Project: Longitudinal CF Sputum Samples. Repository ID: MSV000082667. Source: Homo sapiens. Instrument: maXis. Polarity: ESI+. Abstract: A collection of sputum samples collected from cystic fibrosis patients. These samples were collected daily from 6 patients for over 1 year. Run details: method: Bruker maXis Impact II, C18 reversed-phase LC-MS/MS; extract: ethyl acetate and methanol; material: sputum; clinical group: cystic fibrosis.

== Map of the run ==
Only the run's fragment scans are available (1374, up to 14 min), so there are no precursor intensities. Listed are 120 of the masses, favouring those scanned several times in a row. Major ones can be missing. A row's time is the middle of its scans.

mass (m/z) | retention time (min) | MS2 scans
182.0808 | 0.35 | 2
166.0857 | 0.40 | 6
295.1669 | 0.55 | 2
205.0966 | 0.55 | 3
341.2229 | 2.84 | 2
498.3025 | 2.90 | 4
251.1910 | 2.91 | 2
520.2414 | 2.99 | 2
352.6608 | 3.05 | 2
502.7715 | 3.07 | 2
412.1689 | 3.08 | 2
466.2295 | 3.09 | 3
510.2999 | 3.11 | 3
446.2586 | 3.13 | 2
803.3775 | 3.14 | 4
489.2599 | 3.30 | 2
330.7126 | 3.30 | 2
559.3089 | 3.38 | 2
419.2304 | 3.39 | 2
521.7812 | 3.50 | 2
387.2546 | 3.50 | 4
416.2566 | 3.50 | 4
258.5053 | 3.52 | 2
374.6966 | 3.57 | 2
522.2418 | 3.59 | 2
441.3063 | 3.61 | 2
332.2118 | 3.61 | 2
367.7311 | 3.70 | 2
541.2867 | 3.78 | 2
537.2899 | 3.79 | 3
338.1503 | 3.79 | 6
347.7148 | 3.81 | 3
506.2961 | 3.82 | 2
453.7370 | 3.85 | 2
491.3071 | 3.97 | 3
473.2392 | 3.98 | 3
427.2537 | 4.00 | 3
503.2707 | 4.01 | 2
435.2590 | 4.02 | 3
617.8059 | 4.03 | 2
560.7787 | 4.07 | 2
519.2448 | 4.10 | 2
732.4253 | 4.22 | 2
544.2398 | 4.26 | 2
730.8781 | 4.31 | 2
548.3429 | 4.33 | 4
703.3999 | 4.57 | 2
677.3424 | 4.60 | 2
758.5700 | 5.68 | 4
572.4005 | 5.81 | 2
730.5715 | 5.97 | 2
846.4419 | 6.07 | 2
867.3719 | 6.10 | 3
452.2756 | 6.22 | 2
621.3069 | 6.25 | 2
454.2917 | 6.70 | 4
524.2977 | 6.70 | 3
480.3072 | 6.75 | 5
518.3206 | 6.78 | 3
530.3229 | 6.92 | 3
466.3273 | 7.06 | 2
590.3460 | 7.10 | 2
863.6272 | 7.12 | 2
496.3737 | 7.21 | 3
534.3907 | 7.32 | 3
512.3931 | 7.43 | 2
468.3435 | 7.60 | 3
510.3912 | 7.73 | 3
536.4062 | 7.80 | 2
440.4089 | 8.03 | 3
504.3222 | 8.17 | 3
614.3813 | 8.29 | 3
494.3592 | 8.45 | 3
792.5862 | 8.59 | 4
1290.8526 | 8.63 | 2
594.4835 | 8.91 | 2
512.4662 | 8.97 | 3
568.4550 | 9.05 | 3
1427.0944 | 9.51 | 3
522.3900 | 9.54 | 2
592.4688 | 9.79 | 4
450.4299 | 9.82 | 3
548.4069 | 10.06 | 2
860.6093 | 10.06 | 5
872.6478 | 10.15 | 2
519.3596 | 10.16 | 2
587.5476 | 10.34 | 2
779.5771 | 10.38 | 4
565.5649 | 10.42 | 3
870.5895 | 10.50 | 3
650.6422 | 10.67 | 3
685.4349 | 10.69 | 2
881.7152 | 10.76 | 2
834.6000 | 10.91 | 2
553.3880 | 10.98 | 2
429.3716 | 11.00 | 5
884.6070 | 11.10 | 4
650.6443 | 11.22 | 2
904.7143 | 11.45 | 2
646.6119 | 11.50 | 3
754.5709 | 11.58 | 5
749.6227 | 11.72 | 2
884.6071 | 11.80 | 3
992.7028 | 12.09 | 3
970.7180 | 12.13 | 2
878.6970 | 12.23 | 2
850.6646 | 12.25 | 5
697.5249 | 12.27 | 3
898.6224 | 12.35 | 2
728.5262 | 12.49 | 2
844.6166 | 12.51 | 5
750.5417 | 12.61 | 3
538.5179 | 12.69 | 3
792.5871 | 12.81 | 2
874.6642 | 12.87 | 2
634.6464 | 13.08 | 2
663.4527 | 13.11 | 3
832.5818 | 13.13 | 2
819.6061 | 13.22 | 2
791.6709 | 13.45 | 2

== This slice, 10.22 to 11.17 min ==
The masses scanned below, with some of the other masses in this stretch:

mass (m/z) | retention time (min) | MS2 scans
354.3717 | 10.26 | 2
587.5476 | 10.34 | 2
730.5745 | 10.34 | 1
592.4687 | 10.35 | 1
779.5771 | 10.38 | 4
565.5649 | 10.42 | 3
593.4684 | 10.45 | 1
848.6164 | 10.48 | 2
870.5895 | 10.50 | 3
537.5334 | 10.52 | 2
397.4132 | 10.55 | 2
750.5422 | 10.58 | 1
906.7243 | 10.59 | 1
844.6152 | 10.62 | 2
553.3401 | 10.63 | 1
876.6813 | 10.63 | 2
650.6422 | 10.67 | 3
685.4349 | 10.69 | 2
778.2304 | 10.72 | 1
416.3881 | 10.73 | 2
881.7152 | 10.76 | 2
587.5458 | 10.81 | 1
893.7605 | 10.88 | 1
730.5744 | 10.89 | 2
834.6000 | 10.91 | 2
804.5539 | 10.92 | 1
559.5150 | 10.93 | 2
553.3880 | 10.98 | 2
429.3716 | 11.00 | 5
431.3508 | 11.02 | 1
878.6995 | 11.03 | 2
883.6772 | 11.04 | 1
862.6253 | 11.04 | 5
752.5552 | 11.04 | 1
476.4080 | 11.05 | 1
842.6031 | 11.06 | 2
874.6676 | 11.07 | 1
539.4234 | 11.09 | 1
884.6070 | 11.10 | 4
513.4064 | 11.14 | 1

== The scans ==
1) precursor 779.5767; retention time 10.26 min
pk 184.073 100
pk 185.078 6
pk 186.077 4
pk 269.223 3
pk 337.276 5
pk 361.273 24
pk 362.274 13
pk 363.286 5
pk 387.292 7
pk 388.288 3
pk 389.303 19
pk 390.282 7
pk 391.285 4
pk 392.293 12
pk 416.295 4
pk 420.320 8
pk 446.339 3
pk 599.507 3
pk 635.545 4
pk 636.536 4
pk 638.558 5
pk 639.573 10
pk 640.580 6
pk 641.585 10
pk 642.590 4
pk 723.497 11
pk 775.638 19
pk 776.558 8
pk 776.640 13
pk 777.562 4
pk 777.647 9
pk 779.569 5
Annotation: Tentative composition C45H81NO7P+.

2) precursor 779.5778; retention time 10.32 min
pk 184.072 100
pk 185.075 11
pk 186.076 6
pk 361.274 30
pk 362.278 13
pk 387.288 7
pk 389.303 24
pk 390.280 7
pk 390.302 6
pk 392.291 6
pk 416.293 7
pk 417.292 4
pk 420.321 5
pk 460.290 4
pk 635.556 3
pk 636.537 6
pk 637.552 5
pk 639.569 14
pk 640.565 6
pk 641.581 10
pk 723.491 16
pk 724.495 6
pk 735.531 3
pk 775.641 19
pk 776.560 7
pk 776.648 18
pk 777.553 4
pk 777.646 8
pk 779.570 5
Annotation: Tentative composition C45H81NO7P+.

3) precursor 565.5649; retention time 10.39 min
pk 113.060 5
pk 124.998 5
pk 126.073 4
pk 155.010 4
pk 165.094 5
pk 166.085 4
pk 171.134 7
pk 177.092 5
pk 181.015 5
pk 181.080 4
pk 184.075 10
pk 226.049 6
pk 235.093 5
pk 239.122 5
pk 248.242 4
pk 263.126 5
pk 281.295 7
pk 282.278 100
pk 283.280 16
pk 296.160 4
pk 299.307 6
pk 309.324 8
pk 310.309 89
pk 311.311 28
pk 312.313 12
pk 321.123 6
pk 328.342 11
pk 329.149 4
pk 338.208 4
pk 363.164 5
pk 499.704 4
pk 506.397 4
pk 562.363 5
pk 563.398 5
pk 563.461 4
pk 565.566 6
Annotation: [M+H]+ of C36H72N2O2; a weak lead is N-[2-(hexadecanoylamino)ethyl]octadecanamide, CCCCCCCCCCCCCCCCCC(=O)NCCNC(=O)CCCCCCCCCCCCCCC or something close to it. A better scan would help confirm this.
Fragment ions:
  m/z 113.060 C6H9O2+
  m/z 281.295 C18H37N2+
  m/z 282.278 C18H36NO+
  m/z 309.324 C20H41N2+
  m/z 310.309 C20H40NO+
  m/z 565.566 C36H73N2O2+ precursor

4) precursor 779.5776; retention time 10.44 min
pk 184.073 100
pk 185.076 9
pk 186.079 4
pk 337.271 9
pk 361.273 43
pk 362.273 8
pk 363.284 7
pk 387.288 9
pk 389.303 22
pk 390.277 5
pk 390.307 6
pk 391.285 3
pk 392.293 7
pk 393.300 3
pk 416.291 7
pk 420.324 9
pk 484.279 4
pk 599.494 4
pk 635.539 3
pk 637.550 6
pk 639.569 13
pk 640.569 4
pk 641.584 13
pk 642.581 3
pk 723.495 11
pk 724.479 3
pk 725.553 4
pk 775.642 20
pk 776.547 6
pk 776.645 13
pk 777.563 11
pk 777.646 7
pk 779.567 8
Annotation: Tentative composition C45H81NO7P+.

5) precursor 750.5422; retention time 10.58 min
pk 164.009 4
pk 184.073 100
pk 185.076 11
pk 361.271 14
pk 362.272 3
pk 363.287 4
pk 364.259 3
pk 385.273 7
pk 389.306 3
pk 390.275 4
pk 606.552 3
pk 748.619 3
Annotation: Ion formula C43H77NO7P+; adduct and structure open. Likely class: Glycerophospholipids.
Fragment ions:
  m/z 361.271 C23H37O3+
  m/z 385.273 C25H37O3+
  m/z 390.275 C20H41NO4P+

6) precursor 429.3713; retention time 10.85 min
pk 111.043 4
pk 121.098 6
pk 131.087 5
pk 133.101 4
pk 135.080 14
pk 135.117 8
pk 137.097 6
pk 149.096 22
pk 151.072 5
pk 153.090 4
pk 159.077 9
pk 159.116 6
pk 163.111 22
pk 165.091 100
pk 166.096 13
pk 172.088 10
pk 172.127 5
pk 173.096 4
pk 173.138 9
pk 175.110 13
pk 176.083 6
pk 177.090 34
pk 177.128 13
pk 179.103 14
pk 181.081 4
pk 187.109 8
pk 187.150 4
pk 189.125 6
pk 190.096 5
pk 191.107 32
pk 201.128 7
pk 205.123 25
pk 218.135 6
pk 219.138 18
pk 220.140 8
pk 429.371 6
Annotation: Ion formula C29H49O2+; adduct and structure open.
Fragment ions:
  m/z 133.101 C10H13+
  m/z 135.080 C9H11O+
  m/z 135.117 C10H15+
  m/z 137.097 C9H13O+
  m/z 149.096 C10H13O+
  m/z 153.090 C9H13O2+
  m/z 159.116 C12H15+
  m/z 163.111 C11H15O+
  m/z 165.091 C10H13O2+
  m/z 172.088 C12H12O+•
  m/z 173.096 C12H13O+
  m/z 177.090 C11H13O2+
  m/z 177.128 C12H17O+
  m/z 219.138 C14H19O2+
  m/z 429.371 C29H49O2+ precursor

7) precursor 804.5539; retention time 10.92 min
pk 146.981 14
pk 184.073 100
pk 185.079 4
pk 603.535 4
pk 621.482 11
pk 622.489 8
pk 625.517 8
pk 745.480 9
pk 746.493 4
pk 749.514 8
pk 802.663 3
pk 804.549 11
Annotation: Lipid PC 38:7 (C46H78NO8P, [M+H]+); chains and positions are not fixed.
Fragment ions:
  m/z 621.482 C34H70O7P+
  m/z 745.480 C43H70O8P+ loss of C3H9N
  m/z 804.549 C46H79NO8P+ precursor

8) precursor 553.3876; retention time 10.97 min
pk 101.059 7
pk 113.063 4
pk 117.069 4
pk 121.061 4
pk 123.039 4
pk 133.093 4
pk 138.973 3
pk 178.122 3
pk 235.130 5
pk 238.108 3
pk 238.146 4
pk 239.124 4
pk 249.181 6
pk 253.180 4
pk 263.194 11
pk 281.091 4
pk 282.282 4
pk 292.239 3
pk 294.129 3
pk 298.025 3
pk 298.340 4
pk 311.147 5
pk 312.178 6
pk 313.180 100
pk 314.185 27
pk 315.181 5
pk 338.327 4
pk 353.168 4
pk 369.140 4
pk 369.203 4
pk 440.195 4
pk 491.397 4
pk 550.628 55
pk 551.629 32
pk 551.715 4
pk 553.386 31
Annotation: Tentative composition C30H58NaO5S+.

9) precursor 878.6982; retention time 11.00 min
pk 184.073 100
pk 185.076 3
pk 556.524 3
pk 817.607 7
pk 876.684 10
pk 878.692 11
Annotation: Ion C52H97NO7P+, likely [M+H]+ of C52H96NO7P; structure open.

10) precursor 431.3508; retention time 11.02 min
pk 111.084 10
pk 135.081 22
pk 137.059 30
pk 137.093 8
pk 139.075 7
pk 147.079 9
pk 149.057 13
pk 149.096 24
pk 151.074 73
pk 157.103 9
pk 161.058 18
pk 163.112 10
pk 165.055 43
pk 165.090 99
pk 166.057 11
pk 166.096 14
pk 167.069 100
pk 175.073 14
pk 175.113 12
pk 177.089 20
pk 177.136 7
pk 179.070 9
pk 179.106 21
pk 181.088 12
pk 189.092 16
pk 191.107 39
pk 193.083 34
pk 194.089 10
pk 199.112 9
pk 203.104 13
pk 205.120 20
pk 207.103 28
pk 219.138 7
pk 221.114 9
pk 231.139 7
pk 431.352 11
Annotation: Tentative composition C28H47O3+. A better scan would help confirm this.
Fragment ions:
  m/z 135.081 C9H11O+
  m/z 137.059 C8H9O2+
  m/z 139.075 C8H11O2+
  m/z 147.079 C10H11O+
  m/z 149.096 C10H13O+
  m/z 161.058 C10H9O2+
  m/z 165.055 C9H9O3+
  m/z 165.090 C10H13O2+
  m/z 167.069 C9H11O3+
  m/z 179.070 C10H11O3+
  m/z 179.106 C11H15O2+
  m/z 191.107 C12H15O2+
  m/z 199.112 C14H15O+
  m/z 431.352 C28H47O3+ precursor

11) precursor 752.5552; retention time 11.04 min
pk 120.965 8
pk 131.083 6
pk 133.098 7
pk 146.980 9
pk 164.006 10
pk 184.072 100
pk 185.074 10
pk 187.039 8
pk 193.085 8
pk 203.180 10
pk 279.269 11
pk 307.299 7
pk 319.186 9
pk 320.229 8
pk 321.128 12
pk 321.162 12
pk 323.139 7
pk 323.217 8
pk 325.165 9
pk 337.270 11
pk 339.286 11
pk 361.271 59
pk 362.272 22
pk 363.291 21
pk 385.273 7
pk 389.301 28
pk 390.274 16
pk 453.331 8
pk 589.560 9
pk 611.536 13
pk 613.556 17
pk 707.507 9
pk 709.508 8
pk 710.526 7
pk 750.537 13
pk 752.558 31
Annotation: Tentative composition C43H79NO7P+.
Fragment ions:
  m/z 187.039 C11H7O3+
  m/z 193.085 C11H13O3+
  m/z 203.180 C15H23+
  m/z 307.299 C21H39O+
  m/z 321.162 C25H21+
  m/z 323.139 C17H24O4P+
  m/z 361.271 C23H37O3+
  m/z 363.291 C26H37N+•
  m/z 385.273 C25H37O3+
  m/z 390.274 C20H41NO4P+
  m/z 611.536 C41H71O3+
  m/z 752.558 C43H79NO7P+ precursor

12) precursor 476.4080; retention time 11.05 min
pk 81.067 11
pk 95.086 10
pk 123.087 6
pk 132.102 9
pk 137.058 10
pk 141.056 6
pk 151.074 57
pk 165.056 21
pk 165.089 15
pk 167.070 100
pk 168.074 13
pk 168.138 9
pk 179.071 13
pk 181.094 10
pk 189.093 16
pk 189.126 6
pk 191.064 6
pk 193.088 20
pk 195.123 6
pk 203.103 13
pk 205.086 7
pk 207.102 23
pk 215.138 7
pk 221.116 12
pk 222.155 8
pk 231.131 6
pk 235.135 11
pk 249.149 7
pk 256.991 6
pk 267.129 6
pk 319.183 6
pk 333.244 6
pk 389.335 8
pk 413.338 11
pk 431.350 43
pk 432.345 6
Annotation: Tentative composition C30H54NO3+. A better scan would help confirm this.
Fragment ions:
  m/z 95.086 C7H11+
  m/z 132.102 C6H14NO2+
  m/z 151.074 C9H11O2+
  m/z 167.070 C9H11O3+
  m/z 168.138 C10H18NO+
  m/z 179.071 C10H11O3+
  m/z 205.086 C12H13O3+
  m/z 207.102 C12H15O3+
  m/z 221.116 C13H17O3+
  m/z 431.350 C28H47O3+ loss of C2H7N
  m/z 432.345 C27H46NO3+ loss of C3H8

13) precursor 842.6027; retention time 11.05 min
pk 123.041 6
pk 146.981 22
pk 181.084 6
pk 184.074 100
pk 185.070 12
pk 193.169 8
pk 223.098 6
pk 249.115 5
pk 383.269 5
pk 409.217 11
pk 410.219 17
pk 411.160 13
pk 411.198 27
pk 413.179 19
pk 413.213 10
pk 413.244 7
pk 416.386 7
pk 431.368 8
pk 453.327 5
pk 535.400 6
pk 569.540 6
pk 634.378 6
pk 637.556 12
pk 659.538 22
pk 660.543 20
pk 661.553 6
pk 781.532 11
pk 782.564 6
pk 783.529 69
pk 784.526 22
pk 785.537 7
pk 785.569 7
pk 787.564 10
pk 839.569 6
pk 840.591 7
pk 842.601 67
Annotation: Tentative composition C48H86NNaO7P+. This ion alone may not settle the call.
Fragment ions:
  m/z 123.041 C5H8NaO2+
  m/z 146.981 C2H5NaO4P+
  m/z 431.368 C32H47+
  m/z 660.543 C39H76NNaO3P+
  m/z 783.529 C45H77NaO7P+ loss of C3H9N
  m/z 787.564 C47H80O7P+
  m/z 842.601 C48H86NNaO7P+ precursor

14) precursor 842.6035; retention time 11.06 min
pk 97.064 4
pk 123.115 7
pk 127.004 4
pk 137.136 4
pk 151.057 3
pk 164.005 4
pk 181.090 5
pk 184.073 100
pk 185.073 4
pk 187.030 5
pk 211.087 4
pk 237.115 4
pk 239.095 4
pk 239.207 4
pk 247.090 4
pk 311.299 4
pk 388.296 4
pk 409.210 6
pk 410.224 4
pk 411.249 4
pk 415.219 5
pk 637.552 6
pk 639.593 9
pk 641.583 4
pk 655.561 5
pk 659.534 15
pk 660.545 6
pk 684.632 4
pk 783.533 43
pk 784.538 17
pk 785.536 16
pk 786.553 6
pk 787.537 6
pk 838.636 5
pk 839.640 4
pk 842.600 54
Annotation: Tentative composition C48H86NNaO7P+. This ion alone may not settle the call.
Fragment ions:
  m/z 409.210 C20H35NaO5P+
  m/z 415.219 C19H37NaO6P+
  m/z 655.561 C41H76NaO4+
  m/z 842.600 C48H86NNaO7P+ precursor

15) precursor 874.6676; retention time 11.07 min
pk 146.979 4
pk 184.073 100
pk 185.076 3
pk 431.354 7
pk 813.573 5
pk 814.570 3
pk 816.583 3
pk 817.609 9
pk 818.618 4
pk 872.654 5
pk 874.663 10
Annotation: Probably PC O-44:7, C52H92NO7P, as [M+H]+. A better scan would help confirm this.
Fragment ions:
  m/z 817.609 C49H86O7P+ loss of C3H7N
  m/z 874.663 C52H93NO7P+ precursor

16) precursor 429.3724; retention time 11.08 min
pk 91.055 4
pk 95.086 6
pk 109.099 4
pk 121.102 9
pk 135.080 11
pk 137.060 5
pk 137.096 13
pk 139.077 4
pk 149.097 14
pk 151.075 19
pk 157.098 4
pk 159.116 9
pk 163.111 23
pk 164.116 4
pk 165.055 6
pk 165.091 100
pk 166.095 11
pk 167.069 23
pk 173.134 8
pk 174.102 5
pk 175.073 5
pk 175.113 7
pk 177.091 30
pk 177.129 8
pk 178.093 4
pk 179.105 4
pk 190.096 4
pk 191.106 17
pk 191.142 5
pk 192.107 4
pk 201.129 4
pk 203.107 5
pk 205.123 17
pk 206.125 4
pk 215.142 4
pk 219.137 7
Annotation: Tentative composition C29H49O2+.
Fragment ions:
  m/z 121.102 C9H13+
  m/z 135.080 C9H11O+
  m/z 137.060 C8H9O2+
  m/z 137.096 C9H13O+
  m/z 149.097 C10H13O+
  m/z 151.075 C9H11O2+
  m/z 159.116 C12H15+
  m/z 163.111 C11H15O+
  m/z 165.091 C10H13O2+
  m/z 177.091 C11H13O2+
  m/z 191.106 C12H15O2+
  m/z 191.142 C13H19O+
  m/z 203.107 C13H15O2+
  m/z 219.137 C14H19O2+

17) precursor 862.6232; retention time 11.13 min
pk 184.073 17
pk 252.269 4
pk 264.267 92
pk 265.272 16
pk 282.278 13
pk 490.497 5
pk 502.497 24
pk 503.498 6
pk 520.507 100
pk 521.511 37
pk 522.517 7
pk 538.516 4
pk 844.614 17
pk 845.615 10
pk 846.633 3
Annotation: C46H87NO13, seen as [M+H]+: Hex2Cer 18:1;O2/16:0.
Fragment ions:
  m/z 252.269 C17H34N+
  m/z 264.267 C18H34N+
  m/z 282.278 C18H36NO+
  m/z 490.497 C33H64NO+
  m/z 502.497 C34H64NO+
  m/z 520.507 C34H66NO2+
  m/z 538.516 C34H68NO3+
  m/z 844.614 C46H86NO12+ loss of H2O

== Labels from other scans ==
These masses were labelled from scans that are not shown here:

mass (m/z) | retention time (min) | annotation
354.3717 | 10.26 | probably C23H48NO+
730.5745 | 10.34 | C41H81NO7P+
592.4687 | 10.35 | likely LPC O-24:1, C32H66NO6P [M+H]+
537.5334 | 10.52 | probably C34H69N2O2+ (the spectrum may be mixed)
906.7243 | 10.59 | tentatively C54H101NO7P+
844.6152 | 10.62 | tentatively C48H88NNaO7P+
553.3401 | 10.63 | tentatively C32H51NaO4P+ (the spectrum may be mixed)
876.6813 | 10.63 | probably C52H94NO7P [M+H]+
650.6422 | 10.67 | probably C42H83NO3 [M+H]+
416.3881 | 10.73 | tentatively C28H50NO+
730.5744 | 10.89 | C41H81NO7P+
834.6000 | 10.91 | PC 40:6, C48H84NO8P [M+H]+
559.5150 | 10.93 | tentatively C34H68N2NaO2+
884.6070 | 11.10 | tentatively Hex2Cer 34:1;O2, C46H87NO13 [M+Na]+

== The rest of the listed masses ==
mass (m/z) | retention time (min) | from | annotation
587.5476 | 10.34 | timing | probably [M+Na]+ of the molecule that gives 565.5649 (tentatively N-[2-(hexadecanoylamino)ethyl]octadecanamide or an isomer), usually a lab contaminant
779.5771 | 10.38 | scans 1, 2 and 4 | perhaps an isotope peak of C45H81NO7P+
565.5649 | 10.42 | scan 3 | tentatively N-[2-(hexadecanoylamino)ethyl]octadecanamide or an isomer, C36H72N2O2 [M+H]+, usually a lab contaminant
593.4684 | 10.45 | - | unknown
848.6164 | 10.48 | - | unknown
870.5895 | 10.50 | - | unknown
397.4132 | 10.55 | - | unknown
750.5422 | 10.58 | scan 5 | C43H77NO7P+
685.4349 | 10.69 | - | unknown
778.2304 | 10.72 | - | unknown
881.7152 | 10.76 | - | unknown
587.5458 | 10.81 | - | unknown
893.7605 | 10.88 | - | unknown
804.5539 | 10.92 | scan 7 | PC 38:7, C46H78NO8P [M+H]+
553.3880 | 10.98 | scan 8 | tentatively C30H58NaO5S+
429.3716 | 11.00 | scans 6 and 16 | C29H49O2+
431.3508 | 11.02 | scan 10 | tentatively C28H47O3+
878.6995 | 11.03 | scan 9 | probably C52H96NO7P [M+H]+
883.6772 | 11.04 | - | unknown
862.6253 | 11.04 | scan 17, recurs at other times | putatively Hex2Cer 18:1;O2/16:0, C46H87NO13 [M+H]+ (perhaps background, or a peak's tail)
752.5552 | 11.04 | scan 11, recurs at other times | tentatively C43H79NO7P+ (perhaps background, or a peak's tail)
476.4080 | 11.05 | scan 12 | tentatively C30H54NO3+
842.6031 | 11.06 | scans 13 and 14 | tentatively C48H86NNaO7P+
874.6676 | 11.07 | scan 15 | likely PC O-44:7, C52H92NO7P [M+H]+
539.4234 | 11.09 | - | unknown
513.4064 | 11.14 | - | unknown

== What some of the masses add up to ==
- At 10.42 min, 2 masses probably come from one molecule, tentatively N-[2-(hexadecanoylamino)ethyl]octadecanamide or an isomer (C36H72N2O2), usually a lab contaminant: 565.5649 [M+H]+ and 587.5476 [M+Na]+.